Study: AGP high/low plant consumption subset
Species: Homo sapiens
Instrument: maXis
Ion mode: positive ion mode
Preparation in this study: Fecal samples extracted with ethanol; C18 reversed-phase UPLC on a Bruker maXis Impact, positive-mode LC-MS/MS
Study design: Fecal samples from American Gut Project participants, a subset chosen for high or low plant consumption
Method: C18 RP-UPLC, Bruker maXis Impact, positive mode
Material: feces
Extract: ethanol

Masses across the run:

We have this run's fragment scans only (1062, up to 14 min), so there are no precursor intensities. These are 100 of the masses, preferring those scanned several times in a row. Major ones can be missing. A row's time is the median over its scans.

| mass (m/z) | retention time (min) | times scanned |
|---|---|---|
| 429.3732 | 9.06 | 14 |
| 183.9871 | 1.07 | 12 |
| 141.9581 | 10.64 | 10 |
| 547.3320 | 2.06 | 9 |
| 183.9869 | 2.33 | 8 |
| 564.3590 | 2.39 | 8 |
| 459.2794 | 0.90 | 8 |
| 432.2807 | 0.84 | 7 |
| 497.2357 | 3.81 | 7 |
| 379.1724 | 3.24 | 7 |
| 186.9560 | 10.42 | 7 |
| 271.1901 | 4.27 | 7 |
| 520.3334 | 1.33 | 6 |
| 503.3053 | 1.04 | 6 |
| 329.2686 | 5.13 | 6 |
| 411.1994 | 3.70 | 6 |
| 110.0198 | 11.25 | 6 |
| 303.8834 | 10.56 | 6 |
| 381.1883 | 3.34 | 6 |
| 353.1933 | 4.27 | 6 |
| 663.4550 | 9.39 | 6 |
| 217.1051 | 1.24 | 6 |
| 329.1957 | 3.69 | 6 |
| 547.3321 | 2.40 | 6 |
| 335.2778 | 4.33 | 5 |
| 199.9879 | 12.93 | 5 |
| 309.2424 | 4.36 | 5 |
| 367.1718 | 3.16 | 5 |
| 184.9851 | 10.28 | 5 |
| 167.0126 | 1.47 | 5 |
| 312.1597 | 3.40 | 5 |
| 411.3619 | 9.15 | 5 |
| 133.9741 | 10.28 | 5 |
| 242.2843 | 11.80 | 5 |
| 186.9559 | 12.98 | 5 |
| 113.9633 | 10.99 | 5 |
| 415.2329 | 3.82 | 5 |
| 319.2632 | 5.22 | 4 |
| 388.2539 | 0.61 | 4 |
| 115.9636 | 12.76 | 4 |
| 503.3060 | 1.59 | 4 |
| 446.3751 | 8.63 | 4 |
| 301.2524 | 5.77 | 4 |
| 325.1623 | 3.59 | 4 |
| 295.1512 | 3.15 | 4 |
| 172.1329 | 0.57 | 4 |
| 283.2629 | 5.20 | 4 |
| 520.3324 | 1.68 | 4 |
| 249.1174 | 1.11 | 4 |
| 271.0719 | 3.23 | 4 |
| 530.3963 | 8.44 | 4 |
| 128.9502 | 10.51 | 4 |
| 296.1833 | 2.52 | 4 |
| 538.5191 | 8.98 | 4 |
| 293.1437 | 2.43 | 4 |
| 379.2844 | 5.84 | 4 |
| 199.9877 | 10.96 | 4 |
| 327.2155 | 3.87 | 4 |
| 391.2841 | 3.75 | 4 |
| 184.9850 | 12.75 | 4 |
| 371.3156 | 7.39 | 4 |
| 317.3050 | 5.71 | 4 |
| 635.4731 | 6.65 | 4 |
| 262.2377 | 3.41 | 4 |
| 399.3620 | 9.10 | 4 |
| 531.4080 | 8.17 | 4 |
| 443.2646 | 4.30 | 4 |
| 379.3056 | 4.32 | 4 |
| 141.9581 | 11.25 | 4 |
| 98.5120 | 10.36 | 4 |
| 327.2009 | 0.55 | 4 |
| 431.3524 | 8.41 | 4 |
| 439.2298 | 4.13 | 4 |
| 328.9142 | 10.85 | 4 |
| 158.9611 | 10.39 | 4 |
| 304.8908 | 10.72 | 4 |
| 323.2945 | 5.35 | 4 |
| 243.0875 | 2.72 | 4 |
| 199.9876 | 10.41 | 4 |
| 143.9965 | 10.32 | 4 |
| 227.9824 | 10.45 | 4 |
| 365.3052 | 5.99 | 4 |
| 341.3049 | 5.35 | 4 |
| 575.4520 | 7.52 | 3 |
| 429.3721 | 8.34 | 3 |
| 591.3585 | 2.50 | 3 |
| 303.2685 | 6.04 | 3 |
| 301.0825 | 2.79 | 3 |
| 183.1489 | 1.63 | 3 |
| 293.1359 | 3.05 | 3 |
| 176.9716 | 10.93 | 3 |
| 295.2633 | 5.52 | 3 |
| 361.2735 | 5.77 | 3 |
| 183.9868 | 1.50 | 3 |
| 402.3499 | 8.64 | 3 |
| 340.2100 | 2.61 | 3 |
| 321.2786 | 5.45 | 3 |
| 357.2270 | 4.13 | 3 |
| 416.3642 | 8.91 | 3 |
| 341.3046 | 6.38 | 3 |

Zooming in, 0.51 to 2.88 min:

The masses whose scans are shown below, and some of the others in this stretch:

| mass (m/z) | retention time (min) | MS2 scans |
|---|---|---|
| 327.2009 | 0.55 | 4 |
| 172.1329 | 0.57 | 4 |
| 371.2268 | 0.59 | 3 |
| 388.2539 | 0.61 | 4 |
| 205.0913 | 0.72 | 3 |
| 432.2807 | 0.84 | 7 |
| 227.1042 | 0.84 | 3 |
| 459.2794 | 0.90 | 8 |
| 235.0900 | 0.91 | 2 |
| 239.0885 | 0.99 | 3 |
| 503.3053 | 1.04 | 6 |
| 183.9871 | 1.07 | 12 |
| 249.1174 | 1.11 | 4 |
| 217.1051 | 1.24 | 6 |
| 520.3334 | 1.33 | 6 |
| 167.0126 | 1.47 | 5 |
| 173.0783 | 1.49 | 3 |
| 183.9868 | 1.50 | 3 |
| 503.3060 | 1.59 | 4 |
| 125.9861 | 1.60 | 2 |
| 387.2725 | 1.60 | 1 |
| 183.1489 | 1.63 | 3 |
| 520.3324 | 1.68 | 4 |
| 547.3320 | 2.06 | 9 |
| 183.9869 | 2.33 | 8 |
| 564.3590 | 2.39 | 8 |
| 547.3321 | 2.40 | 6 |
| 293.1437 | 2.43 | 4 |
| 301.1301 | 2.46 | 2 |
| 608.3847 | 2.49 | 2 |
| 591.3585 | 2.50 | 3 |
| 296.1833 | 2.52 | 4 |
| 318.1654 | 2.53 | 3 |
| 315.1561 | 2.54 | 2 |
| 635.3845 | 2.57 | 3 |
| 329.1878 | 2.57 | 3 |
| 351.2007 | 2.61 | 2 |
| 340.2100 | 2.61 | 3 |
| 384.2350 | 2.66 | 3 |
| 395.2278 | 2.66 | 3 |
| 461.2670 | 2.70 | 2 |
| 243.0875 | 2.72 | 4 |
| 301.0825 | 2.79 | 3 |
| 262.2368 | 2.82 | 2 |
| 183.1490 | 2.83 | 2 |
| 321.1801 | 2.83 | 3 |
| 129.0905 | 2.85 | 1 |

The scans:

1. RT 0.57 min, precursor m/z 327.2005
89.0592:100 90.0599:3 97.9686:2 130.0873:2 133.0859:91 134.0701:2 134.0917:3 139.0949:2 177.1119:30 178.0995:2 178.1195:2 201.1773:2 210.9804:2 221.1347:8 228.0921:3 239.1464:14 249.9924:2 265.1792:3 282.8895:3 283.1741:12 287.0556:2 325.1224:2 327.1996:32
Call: heptaethylene glycol, OCCOCCOCCOCCOCCOCCOCCO or a close isomer (C14H30O8, [M+H]+).
Assigned peaks:
  m/z 327.1996 precursor
  m/z 283.1741 C12H27O7+ (loss of C2H4O)
  m/z 177.1119 C8H17O4+ (loss of C6H14O4)
  m/z 133.0859 C6H13O3+ (loss of C8H18O5)
  m/z 89.0592 C4H9O2+
Structure candidates for C14H30O8 [M+H]+, most likely first:
  heptaethylene glycol, OCCOCCOCCOCCOCCOCCOCCO, p=47%
  something else, p=53%

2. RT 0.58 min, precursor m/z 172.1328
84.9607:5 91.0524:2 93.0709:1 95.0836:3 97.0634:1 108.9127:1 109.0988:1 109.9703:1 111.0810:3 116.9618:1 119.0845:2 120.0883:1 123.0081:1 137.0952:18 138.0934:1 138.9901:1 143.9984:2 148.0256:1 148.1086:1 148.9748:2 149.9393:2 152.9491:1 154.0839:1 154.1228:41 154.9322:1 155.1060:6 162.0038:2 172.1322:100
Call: [M+H]+ of C9H17NO2; best candidate, uncertain: gabapentin, NCC1(CC(=O)O)CCCCC1. This spectrum alone may not be enough to confirm it.
Assigned peaks:
  m/z 172.1322 precursor
  m/z 155.1060 C9H15O2+ (loss of NH3)
  m/z 154.1228 C9H16NO+ (loss of H2O)
  m/z 137.0952 C9H13O+ (loss of H2O + NH3)
  m/z 119.0845 C9H11+ (loss of 2 H2O + NH3)
  m/z 111.0810 C7H11O+ (loss of C2H7NO)
Structure candidates for C9H17NO2 [M+H]+, most likely first:
  gabapentin, NCC1(CC(=O)O)CCCCC1, p=62%
  something else, p=38%

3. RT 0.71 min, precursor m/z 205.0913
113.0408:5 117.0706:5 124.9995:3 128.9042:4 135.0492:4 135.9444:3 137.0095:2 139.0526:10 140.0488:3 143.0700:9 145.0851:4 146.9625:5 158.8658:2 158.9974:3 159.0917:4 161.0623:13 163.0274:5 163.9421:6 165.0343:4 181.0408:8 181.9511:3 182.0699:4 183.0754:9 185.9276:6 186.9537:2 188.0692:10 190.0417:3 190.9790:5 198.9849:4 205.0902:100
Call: Not annotated.

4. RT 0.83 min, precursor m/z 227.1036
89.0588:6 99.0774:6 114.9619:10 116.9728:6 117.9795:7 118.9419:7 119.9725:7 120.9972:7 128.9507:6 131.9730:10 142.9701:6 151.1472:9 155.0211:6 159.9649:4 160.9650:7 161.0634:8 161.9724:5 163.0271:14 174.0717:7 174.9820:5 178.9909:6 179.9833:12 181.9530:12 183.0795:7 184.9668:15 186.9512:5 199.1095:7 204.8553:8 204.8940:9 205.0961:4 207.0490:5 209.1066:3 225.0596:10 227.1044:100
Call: Neutral losses: CO to 199.1095.

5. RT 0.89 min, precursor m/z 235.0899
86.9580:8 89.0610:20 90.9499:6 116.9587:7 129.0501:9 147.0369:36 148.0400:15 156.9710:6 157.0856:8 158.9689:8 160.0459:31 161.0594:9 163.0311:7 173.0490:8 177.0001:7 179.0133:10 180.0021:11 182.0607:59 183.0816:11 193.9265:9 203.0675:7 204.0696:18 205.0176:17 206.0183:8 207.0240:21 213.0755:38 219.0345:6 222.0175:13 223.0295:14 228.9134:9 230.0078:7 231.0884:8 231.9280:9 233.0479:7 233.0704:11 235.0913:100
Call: Unassigned.

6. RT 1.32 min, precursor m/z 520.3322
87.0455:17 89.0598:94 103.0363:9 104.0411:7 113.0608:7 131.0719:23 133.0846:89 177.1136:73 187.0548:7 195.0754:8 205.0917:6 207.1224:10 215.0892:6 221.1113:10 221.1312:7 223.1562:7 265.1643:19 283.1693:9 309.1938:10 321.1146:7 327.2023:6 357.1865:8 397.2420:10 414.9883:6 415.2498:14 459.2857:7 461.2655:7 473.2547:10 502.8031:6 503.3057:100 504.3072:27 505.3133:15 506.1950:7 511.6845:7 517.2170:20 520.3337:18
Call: Composition C22H50NO12+; not identified further.
Assigned peaks:
  m/z 520.3337 precursor
  m/z 503.3057 C22H47O12+ (loss of NH3)
  m/z 283.1693 C19H23O2+
  m/z 265.1643 C12H25O6+
  m/z 221.1312 C17H17+
  m/z 207.1224 C9H19O5+
  m/z 177.1136 C11H15NO+•
  m/z 89.0598 C4H9O2+

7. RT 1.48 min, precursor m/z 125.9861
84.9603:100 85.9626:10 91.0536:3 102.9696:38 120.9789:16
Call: Likely calcium adduct ion: CaC3H4NO2+.

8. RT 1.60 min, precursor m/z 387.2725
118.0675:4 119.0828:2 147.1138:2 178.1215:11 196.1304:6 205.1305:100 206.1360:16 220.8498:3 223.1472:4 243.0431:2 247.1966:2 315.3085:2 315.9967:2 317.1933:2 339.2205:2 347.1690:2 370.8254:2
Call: Composition C20H36N4NaO2+; not identified further.
Assigned peaks:
  m/z 205.1305 C10H18N2NaO+ (loss of C10H18N2O)
  m/z 196.1304 C9H19NNaO2+ (loss of C11H17N3)
  m/z 178.1215 C11H16NO+

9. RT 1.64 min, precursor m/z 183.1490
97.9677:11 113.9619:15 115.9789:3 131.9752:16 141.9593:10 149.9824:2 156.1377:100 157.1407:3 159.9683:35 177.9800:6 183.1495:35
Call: Likely formula C10H18N2O ([M+H]+, ion C10H19N2O+).
Assigned peaks:
  m/z 183.1495 precursor
  m/z 156.1377 C9H18NO+ (loss of HCN)

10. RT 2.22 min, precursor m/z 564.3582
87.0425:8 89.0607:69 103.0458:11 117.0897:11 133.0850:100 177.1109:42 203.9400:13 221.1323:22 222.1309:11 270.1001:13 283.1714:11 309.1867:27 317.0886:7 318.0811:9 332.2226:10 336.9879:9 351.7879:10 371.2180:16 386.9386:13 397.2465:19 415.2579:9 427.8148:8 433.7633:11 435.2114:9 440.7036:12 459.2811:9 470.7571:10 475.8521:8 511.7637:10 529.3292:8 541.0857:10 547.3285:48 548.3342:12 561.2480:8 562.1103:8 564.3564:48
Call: Likely dodecaethylene glycol, OCCOCCOCCOCCOCCOCCOCCOCCOCCOCCOCCOCCO (C24H50O13, [M+NH4]+).

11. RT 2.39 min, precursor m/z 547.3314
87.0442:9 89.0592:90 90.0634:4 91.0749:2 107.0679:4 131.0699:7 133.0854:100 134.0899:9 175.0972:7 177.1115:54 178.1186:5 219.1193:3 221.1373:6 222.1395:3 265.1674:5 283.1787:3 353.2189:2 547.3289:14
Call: Appears at about the same time as scan 10, and together they fit one molecule, C24H50O13, as [M+NH4]+ there and [M+H]+ here. The ion is then C24H51O13+.
Assigned peaks:
  m/z 547.3289 precursor
  m/z 221.1373 C10H21O5+
  m/z 177.1115 C8H17O4+
  m/z 133.0854 C6H13O3+
  m/z 131.0699 C6H11O3+
  m/z 89.0592 C4H9O2+
  m/z 87.0442 C4H7O2+

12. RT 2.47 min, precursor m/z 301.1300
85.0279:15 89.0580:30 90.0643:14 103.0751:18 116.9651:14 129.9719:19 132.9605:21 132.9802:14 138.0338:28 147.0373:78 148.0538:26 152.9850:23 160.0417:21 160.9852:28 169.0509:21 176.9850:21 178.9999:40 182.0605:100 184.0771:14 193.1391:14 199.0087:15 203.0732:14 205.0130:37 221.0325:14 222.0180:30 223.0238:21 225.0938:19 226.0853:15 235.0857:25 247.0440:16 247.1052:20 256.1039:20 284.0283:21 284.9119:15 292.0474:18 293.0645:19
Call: Low-mass fragments fit 103.0751 C5H11O2+, 85.0279 C4H5O2+.

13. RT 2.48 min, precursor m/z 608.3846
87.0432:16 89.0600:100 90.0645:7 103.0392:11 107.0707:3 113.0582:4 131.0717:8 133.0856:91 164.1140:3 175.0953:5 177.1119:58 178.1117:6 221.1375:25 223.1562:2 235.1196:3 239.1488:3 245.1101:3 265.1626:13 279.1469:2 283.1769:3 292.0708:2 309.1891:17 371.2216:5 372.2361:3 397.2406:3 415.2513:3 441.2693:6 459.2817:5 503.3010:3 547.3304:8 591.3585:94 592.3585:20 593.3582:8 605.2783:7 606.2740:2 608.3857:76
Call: Level 3: C26H54O14 | [M+NH4]+ | HO-PEG13-OH or isomer | OCCOCCOCCOCCOCCOCCOCCOCCOCCOCCOCCOCCOCCO.
Assigned peaks:
  m/z 608.3857 precursor
  m/z 221.1375 C10H21O5+
  m/z 177.1119 C8H17O4+
  m/z 133.0856 C6H13O3+
  m/z 89.0600 C4H9O2+
  m/z 87.0432 C4H7O2+

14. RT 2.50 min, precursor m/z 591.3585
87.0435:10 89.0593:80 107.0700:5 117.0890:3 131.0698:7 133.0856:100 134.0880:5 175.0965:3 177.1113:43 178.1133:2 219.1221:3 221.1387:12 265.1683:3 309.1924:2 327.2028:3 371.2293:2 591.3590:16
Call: Appears at about the same time as scan 13, and together they fit one molecule, C26H54O14, as [M+NH4]+ there and [M+H]+ here. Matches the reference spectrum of HO-PEG13-OH. Formula C26H54O14, ion [M+H]+, structure OCCOCCOCCOCCOCCOCCOCCOCCOCCOCCOCCOCCOCCO.
Assigned peaks:
  m/z 591.3590 precursor
  m/z 221.1387 C10H21O5+ (piece *CCOCCOCCOCCOCCO)
  m/z 177.1113 C8H17O4+ (piece *CCOCCOCCOCCO)
  m/z 175.0965 C8H15O4+
  m/z 133.0856 C6H13O3+ (piece *CCOCCOCCO)
  m/z 131.0698 C6H11O3+
  m/z 89.0593 C4H9O2+ (piece *CCOCCO)
  m/z 87.0435 C4H7O2+

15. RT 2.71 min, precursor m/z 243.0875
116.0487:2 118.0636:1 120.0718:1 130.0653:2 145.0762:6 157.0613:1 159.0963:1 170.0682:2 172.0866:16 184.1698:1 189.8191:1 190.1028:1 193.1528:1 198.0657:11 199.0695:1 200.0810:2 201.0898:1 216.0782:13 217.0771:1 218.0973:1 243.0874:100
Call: Putatively lumichrome (C12H10N4O2, [M+H]+): Cc1cc2nc3nc(O)nc(O)c3nc2cc1C.
Assigned peaks:
  m/z 243.0874 precursor
  m/z 200.0810 C11H10N3O+ (loss of HNCO)
  m/z 198.0657 C11H8N3O+ (loss of CH3NO)
  m/z 172.0866 C10H10N3+ (loss of C2HNO2)
  m/z 145.0762 C9H9N2+ (loss of C3H2N2O2)
  m/z 130.0653 C9H8N+ (loss of C3H3N3O2)

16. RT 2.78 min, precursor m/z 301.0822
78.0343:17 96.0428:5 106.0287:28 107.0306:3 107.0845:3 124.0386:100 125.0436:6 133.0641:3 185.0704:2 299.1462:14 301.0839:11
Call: Low-mass fragments fit 78.0343 C5H4N+. Formula candidates: C15H13N2O5+ 0.37.

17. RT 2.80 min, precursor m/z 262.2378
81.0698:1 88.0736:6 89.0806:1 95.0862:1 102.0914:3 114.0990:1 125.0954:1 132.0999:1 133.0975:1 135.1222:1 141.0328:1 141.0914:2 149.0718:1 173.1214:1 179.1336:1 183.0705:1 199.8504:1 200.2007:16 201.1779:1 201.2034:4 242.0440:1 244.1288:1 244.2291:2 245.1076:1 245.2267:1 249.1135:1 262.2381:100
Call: Likely formula C14H31NO3 ([M+H]+, ion C14H32NO3+). A better scan would help confirm this.
Assigned peaks:
  m/z 262.2381 precursor
  m/z 200.2007 C12H26NO+ (loss of C2H6O2)
  m/z 141.0914 C8H13O2+
  m/z 125.0954 C8H13O+
  m/z 102.0914 C5H12NO+ (loss of C9H20O2)
  m/z 95.0862 C7H11+
  m/z 81.0698 C6H9+
Structure candidates for C14H31NO3 [M+H]+, most likely first:
  2-[2-(2-hydroxyethoxy)ethyl-octylamino]ethanol, CCCCCCCCN(CCO)CCOCCO, p=42%
  something else, p=58%

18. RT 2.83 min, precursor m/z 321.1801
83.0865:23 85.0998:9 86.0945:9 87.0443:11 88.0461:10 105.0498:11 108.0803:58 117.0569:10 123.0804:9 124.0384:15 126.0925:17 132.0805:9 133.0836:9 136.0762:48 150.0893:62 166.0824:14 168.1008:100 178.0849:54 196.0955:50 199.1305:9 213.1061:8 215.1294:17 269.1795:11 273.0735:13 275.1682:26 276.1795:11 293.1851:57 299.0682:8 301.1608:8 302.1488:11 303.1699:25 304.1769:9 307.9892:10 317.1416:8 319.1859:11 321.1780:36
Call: Likely formula C17H24N2O4 ([M+H]+, ion C17H25N2O4+). A better scan would help confirm this.
Assigned peaks:
  m/z 321.1780 precursor
  m/z 303.1699 C17H23N2O3+ (loss of H2O)
  m/z 293.1851 C16H25N2O3+ (loss of CO)
  m/z 215.1294 C14H17NO+•
  m/z 196.0955 C10H14NO3+ (loss of C7H11NO)
  m/z 178.0849 C10H12NO2+ (loss of C7H13NO2)
  m/z 168.1008 C9H14NO2+ (loss of C8H11NO2)
  m/z 136.0762 C8H10NO+ (loss of C9H15NO3)
  m/z 132.0805 C9H10N+ (loss of C8H15NO4)
  m/z 124.0384 C6H6NO2+ (loss of C11H19NO2)
  m/z 123.0804 C8H11O+ (loss of C9H14N2O3)
  m/z 117.0569 C8H7N+•
  m/z 108.0803 C7H10N+
  m/z 87.0443 C4H7O2+

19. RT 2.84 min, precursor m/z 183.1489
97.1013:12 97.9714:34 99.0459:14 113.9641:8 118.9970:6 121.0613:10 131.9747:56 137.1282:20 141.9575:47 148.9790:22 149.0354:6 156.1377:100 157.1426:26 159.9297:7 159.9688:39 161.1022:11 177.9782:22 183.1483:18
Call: Likely formula C10H18N2O ([M+H]+, ion C10H19N2O+). Some main peaks are unassigned, so the spectrum may be mixed.

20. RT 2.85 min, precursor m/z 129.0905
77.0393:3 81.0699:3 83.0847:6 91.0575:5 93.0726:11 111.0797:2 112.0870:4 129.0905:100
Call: Tentative composition C7H13O2+. This spectrum alone may not be enough to confirm it.

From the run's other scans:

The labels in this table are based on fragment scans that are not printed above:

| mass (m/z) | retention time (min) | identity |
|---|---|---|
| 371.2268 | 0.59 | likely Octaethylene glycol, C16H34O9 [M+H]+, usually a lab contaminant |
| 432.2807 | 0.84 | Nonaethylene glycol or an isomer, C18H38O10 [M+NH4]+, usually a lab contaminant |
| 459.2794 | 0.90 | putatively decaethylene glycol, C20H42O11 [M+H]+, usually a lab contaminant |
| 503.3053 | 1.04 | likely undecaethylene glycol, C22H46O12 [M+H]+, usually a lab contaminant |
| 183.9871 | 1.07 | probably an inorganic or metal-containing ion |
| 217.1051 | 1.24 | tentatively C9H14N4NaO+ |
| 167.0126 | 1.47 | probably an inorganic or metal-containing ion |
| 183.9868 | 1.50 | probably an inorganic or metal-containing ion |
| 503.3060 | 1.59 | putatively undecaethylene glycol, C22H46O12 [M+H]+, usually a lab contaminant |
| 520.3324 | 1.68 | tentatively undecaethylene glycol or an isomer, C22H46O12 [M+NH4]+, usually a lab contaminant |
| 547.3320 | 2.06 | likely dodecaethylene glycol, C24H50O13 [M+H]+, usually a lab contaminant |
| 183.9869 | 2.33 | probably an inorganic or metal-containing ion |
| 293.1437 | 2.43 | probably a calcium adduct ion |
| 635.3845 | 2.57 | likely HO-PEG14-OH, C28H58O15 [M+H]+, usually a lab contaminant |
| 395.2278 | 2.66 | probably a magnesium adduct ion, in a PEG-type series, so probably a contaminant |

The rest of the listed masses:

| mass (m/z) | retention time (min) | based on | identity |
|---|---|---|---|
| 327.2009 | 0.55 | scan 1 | heptaethylene glycol or an isomer, C14H30O8 [M+H]+, usually a lab contaminant |
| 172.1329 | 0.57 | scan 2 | tentatively gabapentin, C9H17NO2 [M+H]+ |
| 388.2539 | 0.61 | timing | probably [M+NH4]+ of the molecule that gives 371.2268 (likely Octaethylene glycol), usually a lab contaminant |
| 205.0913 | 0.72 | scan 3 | no label |
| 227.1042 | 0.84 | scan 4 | no label |
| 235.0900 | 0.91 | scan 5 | no label |
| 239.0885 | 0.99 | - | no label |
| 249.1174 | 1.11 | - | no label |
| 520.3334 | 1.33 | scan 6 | C22H50NO12+ |
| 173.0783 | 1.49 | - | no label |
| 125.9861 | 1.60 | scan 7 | probably a calcium adduct ion |
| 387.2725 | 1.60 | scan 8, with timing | probably [2M+Na]+ of the molecule that gives 183.1489 (C10H18N2O) |
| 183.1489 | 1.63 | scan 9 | probably C10H18N2O [M+H]+ |
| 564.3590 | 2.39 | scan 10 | likely dodecaethylene glycol, C24H50O13 [M+NH4]+, usually a lab contaminant |
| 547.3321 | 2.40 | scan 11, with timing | probably [M+H]+ of the molecule that gives 564.3590 (likely dodecaethylene glycol), usually a lab contaminant |
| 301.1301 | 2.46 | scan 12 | no label |
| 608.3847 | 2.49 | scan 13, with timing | probably [M+NH4]+ of the molecule that gives 591.3585 (putatively HO-PEG13-OH), usually a lab contaminant |
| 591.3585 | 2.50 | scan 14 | putatively HO-PEG13-OH, C26H54O14 [M+H]+, usually a lab contaminant |
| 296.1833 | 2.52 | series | likely a PEG-type polymer or detergent, in a series 44.026 Da apart in neutral mass |
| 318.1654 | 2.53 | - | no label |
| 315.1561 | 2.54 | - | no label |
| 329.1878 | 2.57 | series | likely a PEG-type polymer or detergent, in a series 44.026 Da apart in neutral mass |
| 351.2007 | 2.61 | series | likely a PEG-type polymer or detergent, in a series 44.026 Da apart in neutral mass |
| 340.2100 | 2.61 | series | likely a PEG-type polymer or detergent, in a series 44.026 Da apart in neutral mass |
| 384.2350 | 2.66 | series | likely a PEG-type polymer or detergent, in a series 44.026 Da apart in neutral mass |
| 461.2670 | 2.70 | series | likely a PEG-type polymer or detergent, in a series 44.026 Da apart in neutral mass |
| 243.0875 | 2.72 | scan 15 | putatively lumichrome, C12H10N4O2 [M+H]+ |
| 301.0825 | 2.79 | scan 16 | no label |
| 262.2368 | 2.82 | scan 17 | probably C14H31NO3 [M+H]+ |
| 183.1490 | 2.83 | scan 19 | probably C10H18N2O [M+H]+ (the spectrum may be mixed) |
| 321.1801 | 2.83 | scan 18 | probably C17H24N2O4 [M+H]+ |
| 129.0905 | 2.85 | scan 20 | tentatively C7H13O2+ |

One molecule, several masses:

- At 0.59 min, 2 masses probably come from one molecule, likely Octaethylene glycol (C16H34O9), usually a lab contaminant: 371.2268 [M+H]+ and 388.2539 [M+NH4]+.
- At 1.63 min, 2 masses probably come from one molecule, C10H18N2O: 183.1489 [M+H]+ and 387.2725 [2M+Na]+.
- At 2.39 min, 2 masses probably come from one molecule, likely dodecaethylene glycol (C24H50O13), usually a lab contaminant: 564.3590 [M+NH4]+ and 547.3321 [M+H]+.
- At 2.50 min, 2 masses probably come from one molecule, putatively HO-PEG13-OH (C26H54O14), usually a lab contaminant: 591.3585 [M+H]+ and 608.3847 [M+NH4]+.